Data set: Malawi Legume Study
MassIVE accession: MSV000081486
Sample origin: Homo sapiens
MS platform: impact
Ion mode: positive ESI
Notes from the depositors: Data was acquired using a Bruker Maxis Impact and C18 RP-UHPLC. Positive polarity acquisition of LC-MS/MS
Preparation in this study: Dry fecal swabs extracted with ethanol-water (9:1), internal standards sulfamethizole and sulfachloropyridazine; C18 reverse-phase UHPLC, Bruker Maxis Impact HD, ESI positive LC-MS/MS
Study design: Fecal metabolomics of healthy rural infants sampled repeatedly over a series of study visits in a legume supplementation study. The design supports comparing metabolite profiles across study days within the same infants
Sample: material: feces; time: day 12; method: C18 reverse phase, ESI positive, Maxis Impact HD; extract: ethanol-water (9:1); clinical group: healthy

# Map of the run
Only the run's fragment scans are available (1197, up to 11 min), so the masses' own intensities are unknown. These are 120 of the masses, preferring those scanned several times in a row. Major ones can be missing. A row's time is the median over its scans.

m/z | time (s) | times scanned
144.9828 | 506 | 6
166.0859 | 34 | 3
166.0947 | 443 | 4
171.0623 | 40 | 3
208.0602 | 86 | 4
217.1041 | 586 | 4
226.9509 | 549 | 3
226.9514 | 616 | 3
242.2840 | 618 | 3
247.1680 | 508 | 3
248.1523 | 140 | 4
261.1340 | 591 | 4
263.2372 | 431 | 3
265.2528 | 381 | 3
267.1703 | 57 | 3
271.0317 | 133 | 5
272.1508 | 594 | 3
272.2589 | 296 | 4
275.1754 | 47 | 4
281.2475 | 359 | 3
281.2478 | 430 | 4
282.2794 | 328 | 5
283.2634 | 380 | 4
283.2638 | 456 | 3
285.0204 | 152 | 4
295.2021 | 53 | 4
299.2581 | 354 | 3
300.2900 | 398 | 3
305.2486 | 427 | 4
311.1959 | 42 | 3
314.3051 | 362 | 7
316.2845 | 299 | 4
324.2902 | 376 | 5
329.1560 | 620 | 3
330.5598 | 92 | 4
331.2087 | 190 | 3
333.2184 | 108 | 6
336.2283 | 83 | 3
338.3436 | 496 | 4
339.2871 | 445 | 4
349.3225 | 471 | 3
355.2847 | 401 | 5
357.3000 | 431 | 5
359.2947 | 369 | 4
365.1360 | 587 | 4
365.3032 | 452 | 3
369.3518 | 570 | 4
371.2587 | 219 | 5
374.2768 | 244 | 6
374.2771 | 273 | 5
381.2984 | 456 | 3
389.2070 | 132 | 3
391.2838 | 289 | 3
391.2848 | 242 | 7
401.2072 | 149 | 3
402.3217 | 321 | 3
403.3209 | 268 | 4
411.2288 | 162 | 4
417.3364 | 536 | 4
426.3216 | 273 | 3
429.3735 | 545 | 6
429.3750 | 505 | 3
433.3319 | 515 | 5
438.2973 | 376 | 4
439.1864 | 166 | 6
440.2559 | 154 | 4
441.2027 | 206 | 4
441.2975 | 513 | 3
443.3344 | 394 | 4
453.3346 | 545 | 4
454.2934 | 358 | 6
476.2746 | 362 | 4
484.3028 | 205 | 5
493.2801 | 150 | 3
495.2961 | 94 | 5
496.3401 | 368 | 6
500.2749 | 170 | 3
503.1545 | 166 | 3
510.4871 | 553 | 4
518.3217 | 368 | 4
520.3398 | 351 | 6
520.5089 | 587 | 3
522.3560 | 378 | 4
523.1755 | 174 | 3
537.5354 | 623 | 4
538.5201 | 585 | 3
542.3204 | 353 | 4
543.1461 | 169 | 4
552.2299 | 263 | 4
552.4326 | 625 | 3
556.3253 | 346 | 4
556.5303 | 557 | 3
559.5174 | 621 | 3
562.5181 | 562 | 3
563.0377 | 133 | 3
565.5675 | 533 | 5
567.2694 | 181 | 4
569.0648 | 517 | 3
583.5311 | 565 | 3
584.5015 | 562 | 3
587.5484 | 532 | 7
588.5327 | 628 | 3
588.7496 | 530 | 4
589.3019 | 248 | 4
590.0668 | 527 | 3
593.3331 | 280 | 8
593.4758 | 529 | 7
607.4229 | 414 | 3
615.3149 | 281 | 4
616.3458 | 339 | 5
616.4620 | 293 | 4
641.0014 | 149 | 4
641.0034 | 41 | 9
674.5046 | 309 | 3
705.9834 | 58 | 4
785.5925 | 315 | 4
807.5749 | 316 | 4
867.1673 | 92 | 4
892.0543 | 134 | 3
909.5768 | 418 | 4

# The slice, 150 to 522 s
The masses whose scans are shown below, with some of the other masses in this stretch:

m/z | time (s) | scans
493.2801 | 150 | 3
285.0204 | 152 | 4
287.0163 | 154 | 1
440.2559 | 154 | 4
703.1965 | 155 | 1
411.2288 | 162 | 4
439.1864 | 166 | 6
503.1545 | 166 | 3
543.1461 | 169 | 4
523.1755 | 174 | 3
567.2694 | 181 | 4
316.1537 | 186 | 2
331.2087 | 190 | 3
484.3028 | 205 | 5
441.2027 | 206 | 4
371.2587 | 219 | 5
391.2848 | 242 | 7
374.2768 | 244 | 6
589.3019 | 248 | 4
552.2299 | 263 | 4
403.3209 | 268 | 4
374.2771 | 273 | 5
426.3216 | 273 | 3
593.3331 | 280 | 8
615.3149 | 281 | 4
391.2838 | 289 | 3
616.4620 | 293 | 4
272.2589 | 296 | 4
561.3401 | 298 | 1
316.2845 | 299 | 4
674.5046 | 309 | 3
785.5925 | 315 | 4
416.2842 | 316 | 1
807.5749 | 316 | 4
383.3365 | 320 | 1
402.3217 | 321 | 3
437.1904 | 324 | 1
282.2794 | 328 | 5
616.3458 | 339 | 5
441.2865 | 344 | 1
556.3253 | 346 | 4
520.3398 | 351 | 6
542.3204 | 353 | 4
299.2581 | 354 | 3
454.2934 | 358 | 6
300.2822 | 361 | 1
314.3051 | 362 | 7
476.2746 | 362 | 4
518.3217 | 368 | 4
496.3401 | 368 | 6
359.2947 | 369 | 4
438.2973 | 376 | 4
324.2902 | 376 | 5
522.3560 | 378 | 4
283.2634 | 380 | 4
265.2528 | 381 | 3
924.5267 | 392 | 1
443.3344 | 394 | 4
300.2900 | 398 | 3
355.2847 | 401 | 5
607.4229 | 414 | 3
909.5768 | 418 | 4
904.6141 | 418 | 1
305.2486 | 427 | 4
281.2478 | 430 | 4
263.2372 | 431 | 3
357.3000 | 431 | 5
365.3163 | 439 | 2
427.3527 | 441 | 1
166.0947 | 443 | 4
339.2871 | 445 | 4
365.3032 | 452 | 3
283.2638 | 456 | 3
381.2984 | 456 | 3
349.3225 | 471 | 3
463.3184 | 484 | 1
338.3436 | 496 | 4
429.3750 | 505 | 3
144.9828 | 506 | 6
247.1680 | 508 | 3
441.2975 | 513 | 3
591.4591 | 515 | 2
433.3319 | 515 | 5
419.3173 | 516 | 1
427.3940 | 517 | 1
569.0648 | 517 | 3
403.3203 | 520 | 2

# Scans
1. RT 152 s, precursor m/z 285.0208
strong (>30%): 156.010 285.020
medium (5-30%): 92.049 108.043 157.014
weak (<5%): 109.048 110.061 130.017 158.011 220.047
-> C10H9ClN4O2S, seen as [M+H]+; assigned to Sulfachloropyridazine, Nc1ccc(S(=O)(=O)Nc2ccc(Cl)nn2)cc1. Confidence 0.90. Likely class: Benzene and substituted derivatives.
Chance of each structure for C10H9ClN4O2S [M+H]+:
- Sulfachloropyridazine, Nc1ccc(S(=O)(=O)Nc2ccc(Cl)nn2)cc1: 90%
- Sulfaclozine, Nc1ccc(S(=O)(=O)Nc2cncc(Cl)n2)cc1: 4%
- not listed: 6%
Fragment ions:
- 92.049 C6H6N+ from *c1ccc(N)cc1
- 108.043 C4H4N4+•
- 130.017 C4H5ClN3+ from *Nc1ccc(Cl)nn1
- 156.010 C6H6NO2S+ from *S(=O)(=O)c1ccc(N)cc1
- 158.011 C5H5ClN3O+
- 285.020 C10H10ClN4O2S+ precursor

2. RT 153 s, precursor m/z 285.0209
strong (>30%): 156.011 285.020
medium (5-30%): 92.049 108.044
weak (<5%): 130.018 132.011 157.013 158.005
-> Putatively Sulfachloropyridazine (C10H9ClN4O2S, [M+H]+): n1nc(NS(=O)(=O)c2ccc(N)cc2)ccc1Cl Alternative with the same formula: Sulfaclozine (Nc1ccc(S(=O)(=O)Nc2cncc(Cl)n2)cc1).
Fragment ions:
- 92.049 C6H6N+
- 108.044 C6H6NO+
- 156.011 C6H6NO2S+
- 285.020 C10H10ClN4O2S+ precursor

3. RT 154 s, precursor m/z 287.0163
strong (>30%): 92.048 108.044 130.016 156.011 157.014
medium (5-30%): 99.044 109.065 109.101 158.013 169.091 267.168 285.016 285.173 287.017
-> By mass alone: 108.044 C6H6NO+, 99.044 C5H7O2+. Candidate ion formulas, none certain: C10H11N2O4S2+ 0.09.

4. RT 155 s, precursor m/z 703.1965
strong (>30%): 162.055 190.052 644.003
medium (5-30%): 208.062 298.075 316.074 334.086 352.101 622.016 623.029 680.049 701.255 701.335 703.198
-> No annotation.

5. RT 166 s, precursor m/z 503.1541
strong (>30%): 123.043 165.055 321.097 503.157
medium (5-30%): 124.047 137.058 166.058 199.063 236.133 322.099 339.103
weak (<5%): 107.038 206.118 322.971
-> Tentative composition C25H27O11+. Confidence 0.89.
Fragment ions:
- 123.043 C7H7O2+
- 165.055 C9H9O3+
- 321.097 C16H17O7+
- 503.157 C25H27O11+ precursor

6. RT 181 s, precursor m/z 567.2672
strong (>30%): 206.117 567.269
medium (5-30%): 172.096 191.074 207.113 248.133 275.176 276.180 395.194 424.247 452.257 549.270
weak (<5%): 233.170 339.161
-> By mass alone: 172.096 C8H14NO3+.

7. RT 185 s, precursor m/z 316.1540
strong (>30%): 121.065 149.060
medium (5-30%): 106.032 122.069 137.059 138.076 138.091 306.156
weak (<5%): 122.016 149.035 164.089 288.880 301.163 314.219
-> Likely formula C18H21NO4 ([M+H]+, ion C18H22NO4+). Confidence 0.91.
Chance of each structure for C18H21NO4 [M+H]+:
- Cephalotaxine, COC1=CC23CCCN2CCc2cc4c(cc2C3C1O)OCO4: 10%
- not listed: 90%
Fragment ions:
- 121.065 C8H9O+
- 137.059 C8H9O2+
- 138.076 C4H12NO4+
- 138.091 C8H12NO+
- 149.060 C9H9O2+

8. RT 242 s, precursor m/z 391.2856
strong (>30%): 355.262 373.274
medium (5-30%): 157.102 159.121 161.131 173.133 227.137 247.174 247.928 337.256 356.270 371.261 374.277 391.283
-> Composition C24H39O4+; not identified further. Confidence 0.98. Likely class: Steroids and steroid derivatives.
Chance of each structure for C24H38O4 [M+H]+:
- 3a,7k-chenodeoxy-cholic-acid, CC(CCC(=O)O)C1CCC2C3C(=O)CC4CC(O)CCC4(C)C3CCC12C: 7%
- 3beta-Hydroxy-11-oxo-5beta-cholan-24-oic Acid, CC(CCC(=O)O)C1CCC2C3CCC4CC(O)CCC4(C)C3C(=O)CC12C: 3%
- not listed: 90%
Fragment ions:
- 157.102 C12H13+
- 173.133 C13H17+
- 355.262 C24H35O2+ (2 H2O lost)
- 356.270 C24H36O2+•
- 373.274 C24H37O3+ (H2O lost)
- 391.283 C24H39O4+ precursor

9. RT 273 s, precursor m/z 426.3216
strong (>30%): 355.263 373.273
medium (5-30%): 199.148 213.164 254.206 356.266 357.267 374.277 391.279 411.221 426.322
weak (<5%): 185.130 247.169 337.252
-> cholic acid, CC(CCC(=O)O)C1CCC2C3C(O)CC4CC(O)CCC4(C)C3CC(O)C12C or a close isomer (C24H40O5, [M+NH4]+). Confidence 0.95. Likely class: Steroids and steroid derivatives.
Chance of each structure for C24H40O5 [M+NH4]+:
- cholic acid, CC(CCC(=O)O)C1CCC2C3C(O)CC4CC(O)CCC4(C)C3CC(O)C12C: 43%
- Muricholic acid, CC(CCC(=O)O)C1CCC2C3C(O)C(O)C4CC(O)CCC4(C)C3CCC12C: 10%
- CC(CCC(=O)O)C1C(O)CC2C3C(O)CC4CCCCC4(C)C3CC(O)C21C: 7%
- CC(CCC(=O)O)C1CC(O)C2C3CCC4CC(O)CCC4(C)C3C(O)CC12C: 5%
- 1,3,12-Trihydroxycholan-24-oic acid, CC(CCC(=O)O)C1CCC2C3CCC4CC(O)CC(O)C4(C)C3CC(O)C12C: 4%
- not listed: 31%
Fragment ions:
- 199.148 C15H19+
- 337.252 C24H33O+
- 355.263 C24H35O2+
- 373.273 C24H37O3+ (2 H2O + NH3 lost)
- 426.322 C24H44NO5+ precursor

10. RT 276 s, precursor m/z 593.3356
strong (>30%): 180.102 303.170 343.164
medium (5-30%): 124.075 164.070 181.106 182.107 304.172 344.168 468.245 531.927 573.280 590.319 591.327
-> Likely formula C33H44N4O6 ([M+H]+, ion C33H45N4O6+). Confidence 0.92. Likely class: Tetrapyrroles and derivatives.
Chance of each structure for C33H44N4O6 [M+H]+:
- Urobilinogen, CCC1=C(C)C(Cc2[nH]c(Cc3[nH]c(CC4NC(=O)C(C)=C4CC)c(C)c3CCC(=O)O)c(CCC(=O)O)c2C)NC1=O: 47%
- CCC1=C(C)C(Cc2[nH]c(Cc3[nH]c(CC4NC(=O)C(CC)=C4C)c(C)c3CCC(=O)O)c(CCC(=O)O)c2C)NC1=O: 14%
- not listed: 39%
Fragment ions:
- 124.075 C7H10NO+
- 164.070 C9H10NO2+
- 180.102 C10H14NO2+
- 303.170 C17H23N2O3+
- 343.164 C19H23N2O4+

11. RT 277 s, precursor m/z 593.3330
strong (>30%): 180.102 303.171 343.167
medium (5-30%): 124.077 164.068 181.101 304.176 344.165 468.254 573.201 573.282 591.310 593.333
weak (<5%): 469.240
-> Likely formula C33H44N4O6 ([M+H]+, ion C33H45N4O6+). Confidence 0.94.
Chance of each structure for C33H44N4O6 [M+H]+:
- Urobilinogen, CCC1=C(C)C(Cc2[nH]c(Cc3[nH]c(CC4NC(=O)C(C)=C4CC)c(C)c3CCC(=O)O)c(CCC(=O)O)c2C)NC1=O: 47%
- CCC1=C(C)C(Cc2[nH]c(Cc3[nH]c(CC4NC(=O)C(CC)=C4C)c(C)c3CCC(=O)O)c(CCC(=O)O)c2C)NC1=O: 14%
- not listed: 39%
Fragment ions:
- 180.102 C10H14NO2+
- 181.101 C14H13+
- 343.167 C22H21N3O+•
- 344.165 C23H22NO2+
- 593.333 C33H45N4O6+ precursor

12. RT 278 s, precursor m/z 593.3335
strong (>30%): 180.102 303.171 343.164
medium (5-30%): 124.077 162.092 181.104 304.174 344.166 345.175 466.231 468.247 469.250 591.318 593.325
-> Likely formula C33H44N4O6 ([M+H]+, ion C33H45N4O6+). Confidence 0.95. Likely class: Tetrapyrroles and derivatives.
Chance of each structure for C33H44N4O6 [M+H]+:
- Urobilinogen, CCC1=C(C)C(Cc2[nH]c(Cc3[nH]c(CC4NC(=O)C(C)=C4CC)c(C)c3CCC(=O)O)c(CCC(=O)O)c2C)NC1=O: 47%
- CCC1=C(C)C(Cc2[nH]c(Cc3[nH]c(CC4NC(=O)C(CC)=C4C)c(C)c3CCC(=O)O)c(CCC(=O)O)c2C)NC1=O: 14%
- not listed: 39%
Fragment ions:
- 162.092 C10H12NO+
- 180.102 C10H14NO2+
- 303.171 C17H23N2O3+
- 343.164 C19H23N2O4+
- 466.231 C26H32N3O5+
- 468.247 C26H34N3O5+

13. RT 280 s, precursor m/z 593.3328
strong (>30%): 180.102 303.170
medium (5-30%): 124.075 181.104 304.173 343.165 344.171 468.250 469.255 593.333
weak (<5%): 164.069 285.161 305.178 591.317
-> Likely formula C33H44N4O6 ([M+H]+, ion C33H45N4O6+). Confidence 0.99.
Chance of each structure for C33H44N4O6 [M+H]+:
- Urobilinogen, CCC1=C(C)C(Cc2[nH]c(Cc3[nH]c(CC4NC(=O)C(C)=C4CC)c(C)c3CCC(=O)O)c(CCC(=O)O)c2C)NC1=O: 47%
- CCC1=C(C)C(Cc2[nH]c(Cc3[nH]c(CC4NC(=O)C(CC)=C4C)c(C)c3CCC(=O)O)c(CCC(=O)O)c2C)NC1=O: 14%
- not listed: 39%
Fragment ions:
- 124.075 C7H10NO+
- 180.102 C10H14NO2+
- 303.170 C17H23N2O3+
- 343.165 C19H23N2O4+
- 593.333 C33H45N4O6+ precursor

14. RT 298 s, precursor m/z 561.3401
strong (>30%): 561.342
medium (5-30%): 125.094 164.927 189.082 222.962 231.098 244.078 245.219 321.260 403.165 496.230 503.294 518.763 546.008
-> Tentative composition C30H50NaO8+. This ion alone may not settle the call.

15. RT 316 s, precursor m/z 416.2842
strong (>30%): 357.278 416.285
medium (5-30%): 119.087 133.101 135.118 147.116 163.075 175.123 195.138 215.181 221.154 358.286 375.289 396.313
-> By mass alone: 147.116 C11H15+, 133.101 C10H13+.

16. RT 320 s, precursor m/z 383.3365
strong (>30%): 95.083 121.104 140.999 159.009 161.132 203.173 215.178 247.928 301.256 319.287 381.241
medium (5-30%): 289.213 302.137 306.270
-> By mass alone: 161.132 C12H17+.

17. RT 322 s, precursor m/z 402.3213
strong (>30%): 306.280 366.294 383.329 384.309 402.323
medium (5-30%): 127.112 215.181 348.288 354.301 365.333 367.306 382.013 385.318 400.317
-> Tentative composition C22H44NO5+. A better scan would help confirm this. Confidence 0.88.
Fragment ions:
- 127.112 C8H15O+
- 348.288 C22H38NO2+ (3 H2O lost)
- 354.301 C21H40NO3+ (CH4O2 lost)
- 384.309 C22H42NO4+ (H2O lost)
- 402.323 C22H44NO5+ precursor

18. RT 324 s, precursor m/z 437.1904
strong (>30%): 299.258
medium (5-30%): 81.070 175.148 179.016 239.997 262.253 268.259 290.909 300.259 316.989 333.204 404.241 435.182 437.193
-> By mass alone: 81.070 C6H9+.

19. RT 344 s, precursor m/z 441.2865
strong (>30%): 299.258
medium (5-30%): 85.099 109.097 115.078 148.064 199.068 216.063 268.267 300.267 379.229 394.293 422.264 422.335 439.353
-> Losses from the precursor: C2H8NO4P to 300.267.

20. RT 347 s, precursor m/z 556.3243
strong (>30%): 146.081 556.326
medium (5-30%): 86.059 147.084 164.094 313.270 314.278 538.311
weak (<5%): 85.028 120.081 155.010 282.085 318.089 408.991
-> By mass alone: 146.081 C6H12NO3+, 86.059 C4H8NO+.

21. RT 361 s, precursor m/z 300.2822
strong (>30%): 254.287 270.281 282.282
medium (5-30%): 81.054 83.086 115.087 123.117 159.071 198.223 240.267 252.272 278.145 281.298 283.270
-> Unknown.

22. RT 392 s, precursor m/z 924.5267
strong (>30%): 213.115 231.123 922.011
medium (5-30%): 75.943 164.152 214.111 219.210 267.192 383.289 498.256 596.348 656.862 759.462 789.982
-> Unassigned.

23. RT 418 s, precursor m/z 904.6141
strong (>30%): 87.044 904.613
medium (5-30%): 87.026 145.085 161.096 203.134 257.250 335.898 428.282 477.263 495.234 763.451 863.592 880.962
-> By mass alone: 145.085 C7H13O3+, 87.044 C4H7O2+.

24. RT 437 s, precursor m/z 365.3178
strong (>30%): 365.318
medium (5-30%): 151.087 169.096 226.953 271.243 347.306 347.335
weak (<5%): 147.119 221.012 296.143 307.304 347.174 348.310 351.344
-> Losses from the precursor: H2O to 347.306.

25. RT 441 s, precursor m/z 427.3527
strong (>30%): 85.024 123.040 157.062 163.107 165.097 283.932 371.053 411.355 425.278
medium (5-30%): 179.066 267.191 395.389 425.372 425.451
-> By mass alone: 163.107 C6H15N2O3+.

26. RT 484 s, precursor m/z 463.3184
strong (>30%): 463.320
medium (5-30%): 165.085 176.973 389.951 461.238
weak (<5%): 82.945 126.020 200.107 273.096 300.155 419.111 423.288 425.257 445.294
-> Composition C29H44NaO3+; not identified further. This ion alone may not settle the call.

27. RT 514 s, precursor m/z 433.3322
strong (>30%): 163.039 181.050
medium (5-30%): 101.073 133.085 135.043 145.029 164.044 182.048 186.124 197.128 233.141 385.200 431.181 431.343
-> Tentative composition C27H45O4+. A better scan would help confirm this. Confidence 0.81.
Fragment ions:
- 135.043 C8H7O2+
- 145.029 C9H5O2+
- 163.039 C9H7O3+
- 181.050 C9H9O4+

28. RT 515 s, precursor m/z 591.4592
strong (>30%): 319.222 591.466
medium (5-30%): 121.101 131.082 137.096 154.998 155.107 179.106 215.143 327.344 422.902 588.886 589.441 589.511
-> By mass alone: 137.096 C9H13O+, 131.082 C5H11N2O2+, 121.101 C9H13+.

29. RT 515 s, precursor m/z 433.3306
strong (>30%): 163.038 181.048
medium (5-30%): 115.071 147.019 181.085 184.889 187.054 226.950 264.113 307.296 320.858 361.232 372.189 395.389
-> Tentative composition C27H45O4+. A better scan would help confirm this. Confidence 0.81.
Fragment ions:
- 163.038 C9H7O3+
- 181.048 C9H9O4+
- 181.085 C10H13O3+

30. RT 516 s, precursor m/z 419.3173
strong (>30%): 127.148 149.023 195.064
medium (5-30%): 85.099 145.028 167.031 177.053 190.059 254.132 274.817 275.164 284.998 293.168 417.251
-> Tentative composition C26H43O4+. A better scan would help confirm this.

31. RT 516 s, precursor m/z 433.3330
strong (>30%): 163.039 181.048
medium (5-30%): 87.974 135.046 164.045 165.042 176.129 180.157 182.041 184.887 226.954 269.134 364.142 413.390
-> Tentative composition C27H45O4+. A better scan would help confirm this. Some main peaks are unassigned, so the spectrum may be mixed.

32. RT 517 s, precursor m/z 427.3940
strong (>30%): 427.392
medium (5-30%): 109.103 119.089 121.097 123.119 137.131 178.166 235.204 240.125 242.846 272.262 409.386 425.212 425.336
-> Tentative composition C30H51O+.

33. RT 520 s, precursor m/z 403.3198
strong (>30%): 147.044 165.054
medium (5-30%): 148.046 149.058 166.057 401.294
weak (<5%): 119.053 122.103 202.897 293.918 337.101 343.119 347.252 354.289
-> Likely formula C26H42O3 ([M+H]+, ion C26H43O3+). A better scan would help confirm this. Confidence 0.71.
Fragment ions:
- 147.044 C9H7O2+
- 165.054 C9H9O3+

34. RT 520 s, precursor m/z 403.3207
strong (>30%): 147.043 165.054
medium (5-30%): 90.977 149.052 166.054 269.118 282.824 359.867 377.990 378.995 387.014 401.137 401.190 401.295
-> Likely formula C26H42O3 ([M+H]+, ion C26H43O3+). Confidence 0.76.
Chance of each structure for C26H42O3 [M+H]+:
- methyl (E)-3-(4-hexadecoxyphenyl)prop-2-enoate, CCCCCCCCCCCCCCCCOc1ccc(C=CC(=O)OC)cc1: 12%
- 3-[4-(3-hexylundecoxy)phenyl]prop-2-enoic acid, CCCCCCCCC(CCCCCC)CCOc1ccc(C=CC(=O)O)cc1: 3%
- CCCCCCCCCCCCCCCCCOC(=O)C=Cc1ccc(O)cc1 (in silico): 3%
- not listed: 82%
Fragment ions:
- 147.043 C9H7O2+
- 165.054 C9H9O3+

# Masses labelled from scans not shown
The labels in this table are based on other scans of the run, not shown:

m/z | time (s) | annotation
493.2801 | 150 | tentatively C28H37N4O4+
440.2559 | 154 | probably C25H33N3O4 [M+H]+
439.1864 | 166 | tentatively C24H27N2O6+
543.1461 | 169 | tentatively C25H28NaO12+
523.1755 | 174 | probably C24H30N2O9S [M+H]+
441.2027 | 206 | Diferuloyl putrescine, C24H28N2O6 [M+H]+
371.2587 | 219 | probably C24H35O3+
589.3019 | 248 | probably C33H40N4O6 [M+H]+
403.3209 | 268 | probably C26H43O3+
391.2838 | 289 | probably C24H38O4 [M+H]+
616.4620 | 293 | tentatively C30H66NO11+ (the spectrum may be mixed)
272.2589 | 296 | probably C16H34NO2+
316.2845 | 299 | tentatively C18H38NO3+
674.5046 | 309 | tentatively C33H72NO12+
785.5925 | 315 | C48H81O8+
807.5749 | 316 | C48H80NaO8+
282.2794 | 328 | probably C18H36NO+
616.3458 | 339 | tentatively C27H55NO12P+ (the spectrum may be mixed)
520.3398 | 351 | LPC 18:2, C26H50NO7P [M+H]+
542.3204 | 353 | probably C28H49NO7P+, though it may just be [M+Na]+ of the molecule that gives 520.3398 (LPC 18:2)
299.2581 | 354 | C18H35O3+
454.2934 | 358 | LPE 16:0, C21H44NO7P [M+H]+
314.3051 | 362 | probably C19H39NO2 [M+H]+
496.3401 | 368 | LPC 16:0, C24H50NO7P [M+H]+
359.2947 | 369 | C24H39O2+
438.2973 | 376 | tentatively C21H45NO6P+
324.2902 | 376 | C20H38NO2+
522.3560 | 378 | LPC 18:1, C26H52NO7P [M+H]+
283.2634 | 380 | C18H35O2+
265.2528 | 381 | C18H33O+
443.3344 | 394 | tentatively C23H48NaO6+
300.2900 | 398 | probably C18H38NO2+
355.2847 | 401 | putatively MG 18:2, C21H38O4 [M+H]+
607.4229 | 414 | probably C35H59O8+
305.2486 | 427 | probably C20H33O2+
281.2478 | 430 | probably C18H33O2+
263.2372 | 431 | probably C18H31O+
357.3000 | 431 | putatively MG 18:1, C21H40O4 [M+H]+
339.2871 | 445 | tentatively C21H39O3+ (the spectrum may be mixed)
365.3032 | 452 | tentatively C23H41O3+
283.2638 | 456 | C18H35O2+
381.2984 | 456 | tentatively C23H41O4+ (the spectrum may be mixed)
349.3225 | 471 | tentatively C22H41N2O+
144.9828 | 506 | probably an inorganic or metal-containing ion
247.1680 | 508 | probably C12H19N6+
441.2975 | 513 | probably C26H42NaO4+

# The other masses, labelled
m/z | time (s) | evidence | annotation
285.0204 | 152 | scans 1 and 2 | Sulfachloropyridazine, C10H9ClN4O2S [M+H]+, often an added standard
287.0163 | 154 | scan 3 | not assigned
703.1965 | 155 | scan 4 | not assigned
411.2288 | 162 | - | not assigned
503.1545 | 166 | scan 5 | tentatively C25H27O11+
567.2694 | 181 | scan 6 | not assigned
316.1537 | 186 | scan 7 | probably C18H21NO4 [M+H]+
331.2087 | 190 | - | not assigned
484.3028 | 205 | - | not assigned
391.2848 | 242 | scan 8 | C24H39O4+
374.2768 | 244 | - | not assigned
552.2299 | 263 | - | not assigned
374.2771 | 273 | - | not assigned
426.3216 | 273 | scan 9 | cholic acid or an isomer, C24H40O5 [M+NH4]+
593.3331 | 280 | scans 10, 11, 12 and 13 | probably C33H44N4O6 [M+H]+
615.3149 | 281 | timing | probably [M+Na]+ of the molecule that gives 593.3331 (C33H44N4O6)
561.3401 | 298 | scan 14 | tentatively C30H50NaO8+
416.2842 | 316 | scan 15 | not assigned
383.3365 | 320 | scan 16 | not assigned
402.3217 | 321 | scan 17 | tentatively C22H44NO5+
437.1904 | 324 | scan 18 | not assigned
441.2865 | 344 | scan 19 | not assigned
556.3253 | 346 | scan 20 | not assigned
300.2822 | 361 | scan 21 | not assigned
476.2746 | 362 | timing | probably [M+Na]+ of the molecule that gives 454.2934 (LPE 16:0)
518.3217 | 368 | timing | probably [M+Na]+ of the molecule that gives 496.3401 (LPC 16:0)
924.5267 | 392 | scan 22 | not assigned
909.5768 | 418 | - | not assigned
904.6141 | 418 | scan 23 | not assigned
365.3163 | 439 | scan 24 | not assigned
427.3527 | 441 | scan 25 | not assigned
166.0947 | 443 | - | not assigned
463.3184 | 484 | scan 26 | probably C29H44NaO3+
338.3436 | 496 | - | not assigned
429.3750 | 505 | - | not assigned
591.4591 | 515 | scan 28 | not assigned
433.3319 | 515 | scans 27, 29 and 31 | tentatively C27H45O4+
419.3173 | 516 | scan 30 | tentatively C26H43O4+
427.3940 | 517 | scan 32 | tentatively C30H51O+
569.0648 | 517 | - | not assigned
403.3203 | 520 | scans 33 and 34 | probably C26H42O3 [M+H]+

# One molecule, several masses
- At 280 s, 2 masses probably come from one molecule, C33H44N4O6: 593.3331 [M+H]+ and 615.3149 [M+Na]+.
- At 358 s, 2 masses probably come from one molecule, LPE 16:0 (C21H44NO7P): 454.2934 [M+H]+ and 476.2746 [M+Na]+.
- At 368 s, 2 masses probably come from one molecule, LPC 16:0 (C24H50NO7P): 496.3401 [M+H]+ and 518.3217 [M+Na]+.